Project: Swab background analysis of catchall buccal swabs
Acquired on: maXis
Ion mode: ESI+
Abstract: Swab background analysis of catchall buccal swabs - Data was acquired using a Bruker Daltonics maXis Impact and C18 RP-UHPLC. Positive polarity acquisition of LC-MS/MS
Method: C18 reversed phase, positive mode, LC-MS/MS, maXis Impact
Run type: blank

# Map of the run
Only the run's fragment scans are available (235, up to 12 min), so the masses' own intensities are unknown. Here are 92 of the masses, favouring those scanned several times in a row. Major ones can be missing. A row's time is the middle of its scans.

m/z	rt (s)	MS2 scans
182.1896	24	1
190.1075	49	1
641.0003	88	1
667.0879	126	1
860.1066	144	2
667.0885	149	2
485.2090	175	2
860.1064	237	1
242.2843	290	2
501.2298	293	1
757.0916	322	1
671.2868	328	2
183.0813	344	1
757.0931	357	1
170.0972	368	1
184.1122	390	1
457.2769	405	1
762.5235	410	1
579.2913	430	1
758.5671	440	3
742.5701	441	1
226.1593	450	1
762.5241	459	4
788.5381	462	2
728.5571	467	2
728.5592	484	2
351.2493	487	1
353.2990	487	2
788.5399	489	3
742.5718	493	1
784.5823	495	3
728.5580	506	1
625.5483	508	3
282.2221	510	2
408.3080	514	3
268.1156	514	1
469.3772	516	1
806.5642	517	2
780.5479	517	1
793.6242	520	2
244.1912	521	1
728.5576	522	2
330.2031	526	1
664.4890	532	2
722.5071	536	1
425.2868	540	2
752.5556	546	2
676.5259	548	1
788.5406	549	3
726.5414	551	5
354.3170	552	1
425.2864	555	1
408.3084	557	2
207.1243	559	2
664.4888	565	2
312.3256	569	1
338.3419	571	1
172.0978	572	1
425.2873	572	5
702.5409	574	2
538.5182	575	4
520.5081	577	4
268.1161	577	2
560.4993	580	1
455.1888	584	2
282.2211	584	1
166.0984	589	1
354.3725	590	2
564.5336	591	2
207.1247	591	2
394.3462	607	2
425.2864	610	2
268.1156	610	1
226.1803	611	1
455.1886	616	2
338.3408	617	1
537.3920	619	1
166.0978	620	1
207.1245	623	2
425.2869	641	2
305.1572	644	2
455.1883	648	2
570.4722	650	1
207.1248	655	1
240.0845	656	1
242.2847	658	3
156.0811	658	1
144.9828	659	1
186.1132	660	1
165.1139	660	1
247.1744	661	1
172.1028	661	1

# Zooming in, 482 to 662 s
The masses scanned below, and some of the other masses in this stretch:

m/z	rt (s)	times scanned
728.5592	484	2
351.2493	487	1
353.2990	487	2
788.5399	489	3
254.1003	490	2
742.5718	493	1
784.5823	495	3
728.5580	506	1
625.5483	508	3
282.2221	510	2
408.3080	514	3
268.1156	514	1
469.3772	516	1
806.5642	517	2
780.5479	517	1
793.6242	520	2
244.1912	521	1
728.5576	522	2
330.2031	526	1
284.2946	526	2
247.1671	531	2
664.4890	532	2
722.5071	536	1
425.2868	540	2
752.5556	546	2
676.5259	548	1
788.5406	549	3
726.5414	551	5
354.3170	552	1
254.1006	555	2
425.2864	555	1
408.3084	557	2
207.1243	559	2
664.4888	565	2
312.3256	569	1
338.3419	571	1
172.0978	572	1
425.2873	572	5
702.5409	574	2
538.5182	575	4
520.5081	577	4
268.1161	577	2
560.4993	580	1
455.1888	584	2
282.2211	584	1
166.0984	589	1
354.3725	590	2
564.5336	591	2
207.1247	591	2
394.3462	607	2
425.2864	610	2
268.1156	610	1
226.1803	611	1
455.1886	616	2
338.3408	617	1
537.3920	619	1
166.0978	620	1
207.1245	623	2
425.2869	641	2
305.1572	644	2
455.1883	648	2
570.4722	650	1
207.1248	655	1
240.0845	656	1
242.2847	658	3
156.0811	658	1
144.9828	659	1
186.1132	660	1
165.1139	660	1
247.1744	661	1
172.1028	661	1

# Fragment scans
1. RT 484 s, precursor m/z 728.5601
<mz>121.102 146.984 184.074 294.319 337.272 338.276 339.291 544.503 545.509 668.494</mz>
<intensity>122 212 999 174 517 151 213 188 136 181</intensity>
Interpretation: Ion C41H79NO7P+, likely [M+H]+ of C41H78NO7P; structure open. Estimated probability 0.75.
Peaks:
m/z 339.291 C21H39O3+
m/z 337.272 C21H37O3+
m/z 294.319 C20H40N+
m/z 146.984 C4H4O4P+
m/z 121.102 C9H13+

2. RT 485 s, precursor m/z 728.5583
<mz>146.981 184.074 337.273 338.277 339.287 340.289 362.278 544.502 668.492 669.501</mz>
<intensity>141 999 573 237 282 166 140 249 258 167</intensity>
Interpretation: Tentative composition C41H79NO7P+. Estimated probability 0.75.
Peaks:
m/z 362.278 C19H41NO3P+
m/z 339.287 C21H39O3+
m/z 337.273 C21H37O3+

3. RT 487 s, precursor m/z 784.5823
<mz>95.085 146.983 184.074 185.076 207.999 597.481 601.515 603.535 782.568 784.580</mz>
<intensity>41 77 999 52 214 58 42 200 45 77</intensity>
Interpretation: Ion C44H83NO8P+, likely [M+H]+ of C44H82NO8P; structure open. Estimated probability 0.92.
Peaks:
m/z 784.580 C44H83NO8P+ (precursor)
m/z 603.535 C39H71O4+ (loss of C5H12NO4P)
m/z 207.999 C5H7NO6P+
m/z 146.983 C4H4O4P+
m/z 95.085 C7H11+

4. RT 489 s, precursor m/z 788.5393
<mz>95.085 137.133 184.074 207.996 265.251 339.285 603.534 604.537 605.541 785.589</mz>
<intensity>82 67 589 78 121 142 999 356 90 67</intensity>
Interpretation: Ion C42H79NO10P+, likely [M+H]+ of C42H78NO10P; structure open. Estimated probability 0.94.
Peaks:
m/z 265.251 C18H33O+
m/z 137.133 C10H17+
m/z 95.085 C7H11+

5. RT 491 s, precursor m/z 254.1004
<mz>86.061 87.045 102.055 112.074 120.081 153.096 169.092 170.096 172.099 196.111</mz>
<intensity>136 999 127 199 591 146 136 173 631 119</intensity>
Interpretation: Low-mass fragments fit 102.055 C4H8NO2+, 87.045 C4H7O2+, 86.061 C4H8NO+. Formula candidates: C12H16NO5+, score 0.40.

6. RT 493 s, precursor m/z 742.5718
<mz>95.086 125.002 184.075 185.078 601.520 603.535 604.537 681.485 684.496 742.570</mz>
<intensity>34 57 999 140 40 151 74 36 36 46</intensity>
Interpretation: Lipid: PC O-34:3 (C42H80NO7P, [M+H]+).
Peaks:
m/z 742.570 C42H81NO7P+ (precursor)
m/z 603.535 C39H71O4+ (loss of C3H10NO3P)
m/z 601.520 C39H69O4+
m/z 125.002 C2H6O4P+

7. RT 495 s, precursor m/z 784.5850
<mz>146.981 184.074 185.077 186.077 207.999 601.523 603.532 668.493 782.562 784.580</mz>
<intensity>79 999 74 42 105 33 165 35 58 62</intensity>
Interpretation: Likely the lipid PC 36:3 (C44H82NO8P, [M+H]+). Estimated probability 0.82.
Peaks:
m/z 784.580 C44H83NO8P+ (precursor)
m/z 207.999 C5H7NO6P+

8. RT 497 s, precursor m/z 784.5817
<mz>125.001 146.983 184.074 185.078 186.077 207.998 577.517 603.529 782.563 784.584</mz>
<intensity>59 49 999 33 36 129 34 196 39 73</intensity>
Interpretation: Ion C44H83NO8P+, likely [M+H]+ of C44H82NO8P; structure open. Estimated probability 0.95.
Peaks:
m/z 784.584 C44H83NO8P+ (precursor)
m/z 146.983 C4H4O4P+
m/z 125.001 C2H6O4P+

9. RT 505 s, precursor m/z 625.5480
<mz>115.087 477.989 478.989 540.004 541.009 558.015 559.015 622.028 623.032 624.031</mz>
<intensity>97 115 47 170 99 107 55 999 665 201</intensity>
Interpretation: The ion is C37H73N2O5+. Much of the strong signal is not assigned to this ion.

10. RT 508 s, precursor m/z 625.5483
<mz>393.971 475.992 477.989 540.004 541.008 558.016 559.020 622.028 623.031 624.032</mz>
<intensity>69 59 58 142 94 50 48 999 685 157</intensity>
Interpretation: The ion is C37H73N2O5+. Much of the strong signal is not assigned to this ion.

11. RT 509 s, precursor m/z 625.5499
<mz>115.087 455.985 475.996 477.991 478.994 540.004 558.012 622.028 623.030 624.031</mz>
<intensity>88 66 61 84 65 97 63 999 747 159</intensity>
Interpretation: The ion is C37H73N2O5+. Much of the strong signal is not assigned to this ion.

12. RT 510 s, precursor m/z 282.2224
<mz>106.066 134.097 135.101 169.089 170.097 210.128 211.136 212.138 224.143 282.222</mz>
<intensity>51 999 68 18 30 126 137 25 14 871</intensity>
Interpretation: Tentatively N-phenyl-4-(2,4,4-trimethylpentan-2-yl)aniline, CC(C)(C)CC(C)(C)c1ccc(Nc2ccccc2)cc1 (C20H27N, [M+H]+). Estimated probability 0.58.
Peaks:
m/z 282.222 C20H28N+ (precursor)
m/z 210.128 C15H16N+ (loss of C5H12)
m/z 134.097 C9H12N+ (loss of C11H16)
m/z 106.066 C7H8N+ (loss of C13H20)
Candidates for C20H27N [M+H]+, with the chance of each:
0.58 N-phenyl-4-(2,4,4-trimethylpentan-2-yl)aniline, CC(C)(C)CC(C)(C)c1ccc(Nc2ccccc2)cc1
0.10 DBDPA, CC(C)(C)c1ccc(Nc2ccc(C(C)(C)C)cc2)cc1
0.06 4-(2-methylheptan-2-yl)-N-phenylaniline, CCCCCC(C)(C)c1ccc(Nc2ccccc2)cc1
0.26 other

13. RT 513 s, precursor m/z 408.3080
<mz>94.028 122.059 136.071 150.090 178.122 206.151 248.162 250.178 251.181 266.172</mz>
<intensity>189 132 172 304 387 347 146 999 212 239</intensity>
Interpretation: Formula candidates: C24H42NO4+, score 0.60. Top candidate: [M+H]+ of C24H41NO4. If C24H42NO4+: assigned ions: 266.172 C15H24NO3+, 250.178 C15H24NO2+, 248.162 C15H22NO2+, 178.122 C11H16NO+, 122.059 C7H8NO+, 94.028 C5H4NO+.

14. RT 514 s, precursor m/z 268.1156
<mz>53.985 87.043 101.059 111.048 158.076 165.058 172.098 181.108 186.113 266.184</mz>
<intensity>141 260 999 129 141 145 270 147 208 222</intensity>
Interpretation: Low-mass fragments fit 87.043 C4H7O2+. Formula candidates: C13H18NO5+, score 0.14.

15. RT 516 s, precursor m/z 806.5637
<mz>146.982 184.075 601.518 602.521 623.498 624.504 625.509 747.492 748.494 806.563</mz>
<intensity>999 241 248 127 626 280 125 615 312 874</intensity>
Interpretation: Tentative composition C44H82NNaO8P+. Estimated probability 0.74.
Peaks:
m/z 806.563 C44H82NNaO8P+ (precursor)
m/z 748.494 C40H72NNaO8P+ (loss of C4H10)
m/z 747.492 C41H73NaO8P+ (loss of C3H9N)
m/z 146.982 C2H5NaO4P+

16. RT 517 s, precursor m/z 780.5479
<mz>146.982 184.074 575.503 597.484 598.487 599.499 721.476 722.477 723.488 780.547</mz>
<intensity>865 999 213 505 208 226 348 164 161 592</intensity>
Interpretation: Ion C42H80NNaO8P+; neutral C42H80NO8P, RDBE 4; structure open.
Peaks:
m/z 723.488 C39H73NaO8P+ (loss of C3H7N)
m/z 722.477 C38H70NNaO8P+ (loss of C4H10)
m/z 721.476 C39H71NaO8P+ (loss of C3H9N)
m/z 146.982 C2H5NaO4P+

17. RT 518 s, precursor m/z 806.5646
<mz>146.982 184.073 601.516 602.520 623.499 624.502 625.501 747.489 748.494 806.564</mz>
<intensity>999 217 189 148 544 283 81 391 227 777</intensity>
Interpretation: Tentative composition C44H82NNaO8P+. Estimated probability 0.74.
Peaks:
m/z 806.564 C44H82NNaO8P+ (precursor)
m/z 748.494 C40H72NNaO8P+ (loss of C4H10)
m/z 747.489 C41H73NaO8P+ (loss of C3H9N)
m/z 146.982 C2H5NaO4P+

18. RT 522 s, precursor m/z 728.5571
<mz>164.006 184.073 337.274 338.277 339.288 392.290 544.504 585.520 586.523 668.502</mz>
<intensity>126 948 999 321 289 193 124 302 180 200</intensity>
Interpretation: The ion is C41H79NO7P+. Estimated probability 1.00. Likely class: Glycerophospholipids.
Peaks:
m/z 668.502 C38H71NO6P+ (loss of C3H8O)
m/z 586.523 C38H68NO3+
m/z 392.290 C20H43NO4P+
m/z 339.288 C21H39O3+
m/z 337.274 C21H37O3+
m/z 184.073 C5H15NO4P+

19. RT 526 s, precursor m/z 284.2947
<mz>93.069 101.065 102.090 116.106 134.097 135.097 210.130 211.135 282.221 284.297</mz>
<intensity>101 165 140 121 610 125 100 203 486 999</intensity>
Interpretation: Tentative composition C18H38NO+.

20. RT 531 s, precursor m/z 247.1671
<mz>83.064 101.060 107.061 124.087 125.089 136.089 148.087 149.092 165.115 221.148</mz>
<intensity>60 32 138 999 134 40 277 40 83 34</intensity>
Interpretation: Tentative composition C12H19N6+. Estimated probability 0.74.
Peaks:
m/z 165.115 C8H13N4+ (loss of C4H6N2)
m/z 148.087 C8H10N3+ (loss of C4H9N3)
m/z 124.087 C6H10N3+ (loss of C6H9N3)
m/z 107.061 C6H7N2+ (loss of C6H12N4)

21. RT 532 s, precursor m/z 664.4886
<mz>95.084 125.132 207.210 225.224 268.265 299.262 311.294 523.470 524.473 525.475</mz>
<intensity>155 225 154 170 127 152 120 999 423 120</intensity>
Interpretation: phosphatidylethanolamine; PE 30:0; C35H70NO8P; [M+H]+.
Peaks:
m/z 523.470 C33H63O4+ (loss of C2H8NO4P)
m/z 311.294 C20H39O2+
m/z 268.265 C17H34NO+
m/z 225.224 C15H29O+
m/z 207.210 C15H27+
m/z 125.132 C9H17+
m/z 95.084 C7H11+

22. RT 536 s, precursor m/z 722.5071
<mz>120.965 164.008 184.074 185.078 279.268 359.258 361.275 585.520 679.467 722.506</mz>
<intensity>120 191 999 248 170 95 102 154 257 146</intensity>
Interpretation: The ion is C39H74NNaO7P+. Estimated probability 0.94. Likely class: Glycerophospholipids. Another ion of the same compound would help confirm this.
Peaks:
m/z 722.506 C39H74NNaO7P+ (precursor)
m/z 679.467 C37H69NaO7P+ (loss of C2H5N)
m/z 164.008 C2H8NNaO4P+

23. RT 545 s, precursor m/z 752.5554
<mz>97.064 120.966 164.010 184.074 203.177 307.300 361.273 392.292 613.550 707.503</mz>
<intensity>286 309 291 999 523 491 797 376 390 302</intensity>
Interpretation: Tentative composition C43H79NO7P+. Estimated probability 0.82. Likely class: Glycerophospholipids.
Peaks:
m/z 707.503 C41H72O7P+ (loss of C2H7N)
m/z 361.273 C23H37O3+
m/z 307.300 C21H39O+
m/z 203.177 C15H23+
m/z 164.010 C4H7NO4P+
m/z 97.064 C6H9O+

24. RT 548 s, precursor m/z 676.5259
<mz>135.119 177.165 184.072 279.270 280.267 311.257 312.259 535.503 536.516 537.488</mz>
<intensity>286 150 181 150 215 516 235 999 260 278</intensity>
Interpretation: Tentative composition C37H75NO7P+. Estimated probability 0.75.
Peaks:
m/z 537.488 C34H65O4+ (loss of C3H10NO3P)
m/z 311.257 C19H35O3+
m/z 280.267 C18H34NO+
m/z 279.270 C19H35O+
m/z 184.072 C5H15NO4P+
m/z 177.165 C13H21+
m/z 135.119 C10H15+

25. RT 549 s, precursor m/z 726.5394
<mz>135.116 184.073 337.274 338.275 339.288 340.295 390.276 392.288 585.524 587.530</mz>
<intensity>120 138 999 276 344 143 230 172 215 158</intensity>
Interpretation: The ion is C41H77NO7P+. Estimated probability 0.98. Likely class: Glycerophospholipids.
Peaks:
m/z 585.524 C39H69O3+ (loss of C2H8NO4P)
m/z 392.288 C20H43NO4P+
m/z 339.288 C21H39O3+
m/z 337.274 C21H37O3+
m/z 184.073 C5H15NO4P+
m/z 135.116 C10H15+

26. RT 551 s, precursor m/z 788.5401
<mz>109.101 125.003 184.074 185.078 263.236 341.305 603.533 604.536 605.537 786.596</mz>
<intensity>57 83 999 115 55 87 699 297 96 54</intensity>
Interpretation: [M+H]+ of PS 36:2, C42H78NO10P (rule-based lipid annotation). Sum composition; the individual chains are not resolved.
Peaks:
m/z 341.305 C21H41O3+
m/z 263.236 C18H31O+
m/z 109.101 C8H13+

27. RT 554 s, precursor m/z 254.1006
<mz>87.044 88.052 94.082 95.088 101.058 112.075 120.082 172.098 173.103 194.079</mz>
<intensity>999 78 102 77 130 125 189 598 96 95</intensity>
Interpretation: Low-mass fragments fit 87.044 C4H7O2+. Formula candidates: C12H16NO5+, score 0.49.

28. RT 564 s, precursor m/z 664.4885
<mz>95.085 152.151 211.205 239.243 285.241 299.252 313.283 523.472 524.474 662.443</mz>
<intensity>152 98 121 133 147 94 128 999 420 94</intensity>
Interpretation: Lipid: PE 30:0 (C35H70NO8P, [M+H]+).
Peaks:
m/z 523.472 C33H63O4+ (loss of C2H8NO4P)
m/z 285.241 C17H33O3+
m/z 211.205 C14H27O+
m/z 95.085 C7H11+

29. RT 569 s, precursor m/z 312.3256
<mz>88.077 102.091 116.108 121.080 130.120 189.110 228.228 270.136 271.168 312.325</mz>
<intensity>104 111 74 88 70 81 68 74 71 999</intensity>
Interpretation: Tentative composition C20H42NO+.

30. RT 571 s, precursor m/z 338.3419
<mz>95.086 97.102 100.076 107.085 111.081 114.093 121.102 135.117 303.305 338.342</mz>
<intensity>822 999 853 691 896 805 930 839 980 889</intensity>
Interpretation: Level 3: C22H43NO | [M+H]+ | FA 22:1 amide or isomer. The chain is known only by its carbons and double bonds.
Peaks:
m/z 338.342 C22H44NO+ (precursor)
m/z 303.305 C22H39+ (loss of H2O + NH3)
m/z 135.117 C10H15+
m/z 121.102 C9H13+
m/z 114.093 C6H12NO+
m/z 111.081 C7H11O+
m/z 107.085 C8H11+
m/z 100.076 C5H10NO+
m/z 97.102 C7H13+
m/z 95.086 C7H11+

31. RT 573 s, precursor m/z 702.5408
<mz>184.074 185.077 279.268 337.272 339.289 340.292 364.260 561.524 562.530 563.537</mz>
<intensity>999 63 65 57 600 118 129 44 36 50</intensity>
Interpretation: The ion is C39H77NO7P+. Estimated probability 1.00.
Peaks:
m/z 561.524 C37H69O3+ (loss of C2H8NO4P)
m/z 339.289 C21H39O3+
m/z 337.272 C21H37O3+
m/z 279.268 C19H35O+

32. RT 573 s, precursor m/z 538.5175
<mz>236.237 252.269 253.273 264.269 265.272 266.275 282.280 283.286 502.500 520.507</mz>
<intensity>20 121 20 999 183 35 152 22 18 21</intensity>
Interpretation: Lipid: Cer 18:1;O2/16:0 (C34H67NO3, [M+H]+).
Peaks:
m/z 282.280 C18H36NO+
m/z 264.269 C18H34N+
m/z 252.269 C17H34N+

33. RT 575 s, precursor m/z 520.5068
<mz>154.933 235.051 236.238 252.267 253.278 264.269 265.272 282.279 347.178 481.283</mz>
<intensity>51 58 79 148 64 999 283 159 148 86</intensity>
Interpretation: Elutes with scan 32, and the two masses fit one molecule, C34H67NO3, as [M+H]+ there and [M+H-H2O]+ here. Fragments are those of a ceramide. Mass fits Cer 18:1;O2/16:0, C34H67NO3, as [M+H-H2O]+.
Peaks:
m/z 282.279 C18H36NO+
m/z 264.269 C18H34N+
m/z 252.267 C17H34N+
m/z 236.238 C16H30N+

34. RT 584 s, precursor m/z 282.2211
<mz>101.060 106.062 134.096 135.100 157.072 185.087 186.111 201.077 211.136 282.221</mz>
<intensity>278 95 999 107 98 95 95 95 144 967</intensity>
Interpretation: Formula candidates: C20H28N+, score 0.10.

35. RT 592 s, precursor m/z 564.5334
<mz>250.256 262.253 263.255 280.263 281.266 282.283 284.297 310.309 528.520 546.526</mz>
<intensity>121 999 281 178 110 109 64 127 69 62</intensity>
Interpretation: Tentatively the lipid Cer 36:2;O2 (C36H69NO3, [M+H]+). Estimated probability 0.64.
Peaks:
m/z 546.526 C36H68NO2+ (loss of H2O)
m/z 528.520 C36H66NO+ (loss of 2 H2O)
m/z 310.309 C20H40NO+
m/z 284.297 C18H38NO+
m/z 282.283 C18H36NO+
m/z 280.263 C18H34NO+
m/z 262.253 C18H32N+

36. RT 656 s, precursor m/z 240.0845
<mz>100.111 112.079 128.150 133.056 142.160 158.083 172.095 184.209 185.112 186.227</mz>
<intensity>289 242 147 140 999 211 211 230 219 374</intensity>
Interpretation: Low-mass fragments fit 100.111 C6H14N+.

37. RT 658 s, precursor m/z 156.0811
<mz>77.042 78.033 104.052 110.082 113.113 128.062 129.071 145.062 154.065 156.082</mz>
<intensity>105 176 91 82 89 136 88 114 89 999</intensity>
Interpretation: Tentative composition C11H10N+.

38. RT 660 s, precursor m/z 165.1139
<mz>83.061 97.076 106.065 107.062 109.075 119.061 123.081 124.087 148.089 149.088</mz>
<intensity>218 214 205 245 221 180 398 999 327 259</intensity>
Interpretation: Tentative composition C8H13N4+. Estimated probability 0.68.
Peaks:
m/z 148.089 C8H10N3+ (loss of NH3)
m/z 124.087 C6H10N3+ (loss of C2H3N)
m/z 119.061 C7H7N2+ (loss of CH6N2)
m/z 109.075 C6H9N2+ (loss of C2H4N2)
m/z 107.062 C6H7N2+ (loss of C2H6N2)
m/z 106.065 C7H8N+ (loss of CH5N3)
m/z 97.076 C5H9N2+ (loss of C3H4N2)
m/z 83.061 C4H7N2+ (loss of C4H6N2)
Candidates for C8H12N4 [M+H]+, with the chance of each:
0.25 Pyrimidinylpiperazine, c1cnc(N2CCNCC2)nc1
0.75 other

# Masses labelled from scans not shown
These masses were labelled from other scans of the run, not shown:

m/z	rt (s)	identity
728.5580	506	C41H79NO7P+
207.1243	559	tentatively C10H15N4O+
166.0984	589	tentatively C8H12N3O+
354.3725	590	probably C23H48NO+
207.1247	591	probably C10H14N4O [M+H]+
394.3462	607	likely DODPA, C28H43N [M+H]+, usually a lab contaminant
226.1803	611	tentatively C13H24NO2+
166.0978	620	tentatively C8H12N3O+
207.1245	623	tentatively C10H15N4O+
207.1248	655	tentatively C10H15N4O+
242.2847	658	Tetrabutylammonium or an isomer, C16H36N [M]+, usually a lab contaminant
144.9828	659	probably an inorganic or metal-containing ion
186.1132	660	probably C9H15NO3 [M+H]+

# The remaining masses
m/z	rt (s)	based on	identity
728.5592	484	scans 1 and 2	probably C41H78NO7P [M+H]+
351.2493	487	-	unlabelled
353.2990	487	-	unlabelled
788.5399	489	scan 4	probably C42H78NO10P [M+H]+
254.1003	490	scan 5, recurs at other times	unlabelled (perhaps background, or a peak's tail)
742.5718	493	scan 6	PC O-34:3, C42H80NO7P [M+H]+
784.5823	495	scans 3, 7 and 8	likely PC 36:3, C44H82NO8P [M+H]+
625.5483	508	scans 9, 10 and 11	probably C37H73N2O5+ (the spectrum may be mixed)
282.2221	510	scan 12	tentatively N-phenyl-4-(2,4,4-trimethylpentan-2-yl)aniline, C20H27N [M+H]+, usually a lab contaminant
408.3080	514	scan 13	unlabelled
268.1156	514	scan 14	unlabelled
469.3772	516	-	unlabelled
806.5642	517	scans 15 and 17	tentatively C44H82NNaO8P+
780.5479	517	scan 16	C42H80NNaO8P+
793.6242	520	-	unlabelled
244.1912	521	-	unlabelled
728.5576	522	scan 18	C41H79NO7P+
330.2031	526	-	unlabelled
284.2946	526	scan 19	tentatively C18H38NO+
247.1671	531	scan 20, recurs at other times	tentatively C12H19N6+ (perhaps background, or a peak's tail)
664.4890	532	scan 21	PE 30:0, C35H70NO8P [M+H]+
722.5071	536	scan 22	probably C39H74NNaO7P+
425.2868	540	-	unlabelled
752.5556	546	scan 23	tentatively C43H79NO7P+
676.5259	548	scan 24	tentatively C37H75NO7P+
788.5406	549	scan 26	PS 36:2, C42H78NO10P [M+H]+
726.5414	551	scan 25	C41H77NO7P+
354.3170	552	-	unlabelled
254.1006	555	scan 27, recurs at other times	unlabelled (perhaps background, or a peak's tail)
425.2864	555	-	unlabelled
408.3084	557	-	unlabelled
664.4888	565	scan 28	PE 30:0, C35H70NO8P [M+H]+
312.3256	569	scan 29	tentatively C20H42NO+
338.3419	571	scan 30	tentatively FA 22:1 amide or an isomer, C22H43NO [M+H]+, usually a lab contaminant
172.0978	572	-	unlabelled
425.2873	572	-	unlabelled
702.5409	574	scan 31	C39H77NO7P+
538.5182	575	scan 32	Cer 18:1;O2/16:0, C34H67NO3 [M+H]+
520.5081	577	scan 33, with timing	probably [M+H-H2O]+ of the molecule that gives 538.5182 (Cer 18:1;O2/16:0)
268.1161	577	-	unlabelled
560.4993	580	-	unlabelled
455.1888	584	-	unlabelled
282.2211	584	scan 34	unlabelled
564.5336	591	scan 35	tentatively Cer 36:2;O2, C36H69NO3 [M+H]+
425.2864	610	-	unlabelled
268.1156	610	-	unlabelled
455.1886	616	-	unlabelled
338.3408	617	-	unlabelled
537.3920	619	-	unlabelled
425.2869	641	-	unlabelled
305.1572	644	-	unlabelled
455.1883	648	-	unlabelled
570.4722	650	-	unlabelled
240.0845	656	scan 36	unlabelled
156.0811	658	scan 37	tentatively C11H10N+
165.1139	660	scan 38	tentatively C8H13N4+
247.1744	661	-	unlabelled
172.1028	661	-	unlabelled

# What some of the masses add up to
- At 575 s, 2 masses probably come from one molecule, Cer 18:1;O2/16:0 (C34H67NO3): 538.5182 [M+H]+ and 520.5081 [M+H-H2O]+.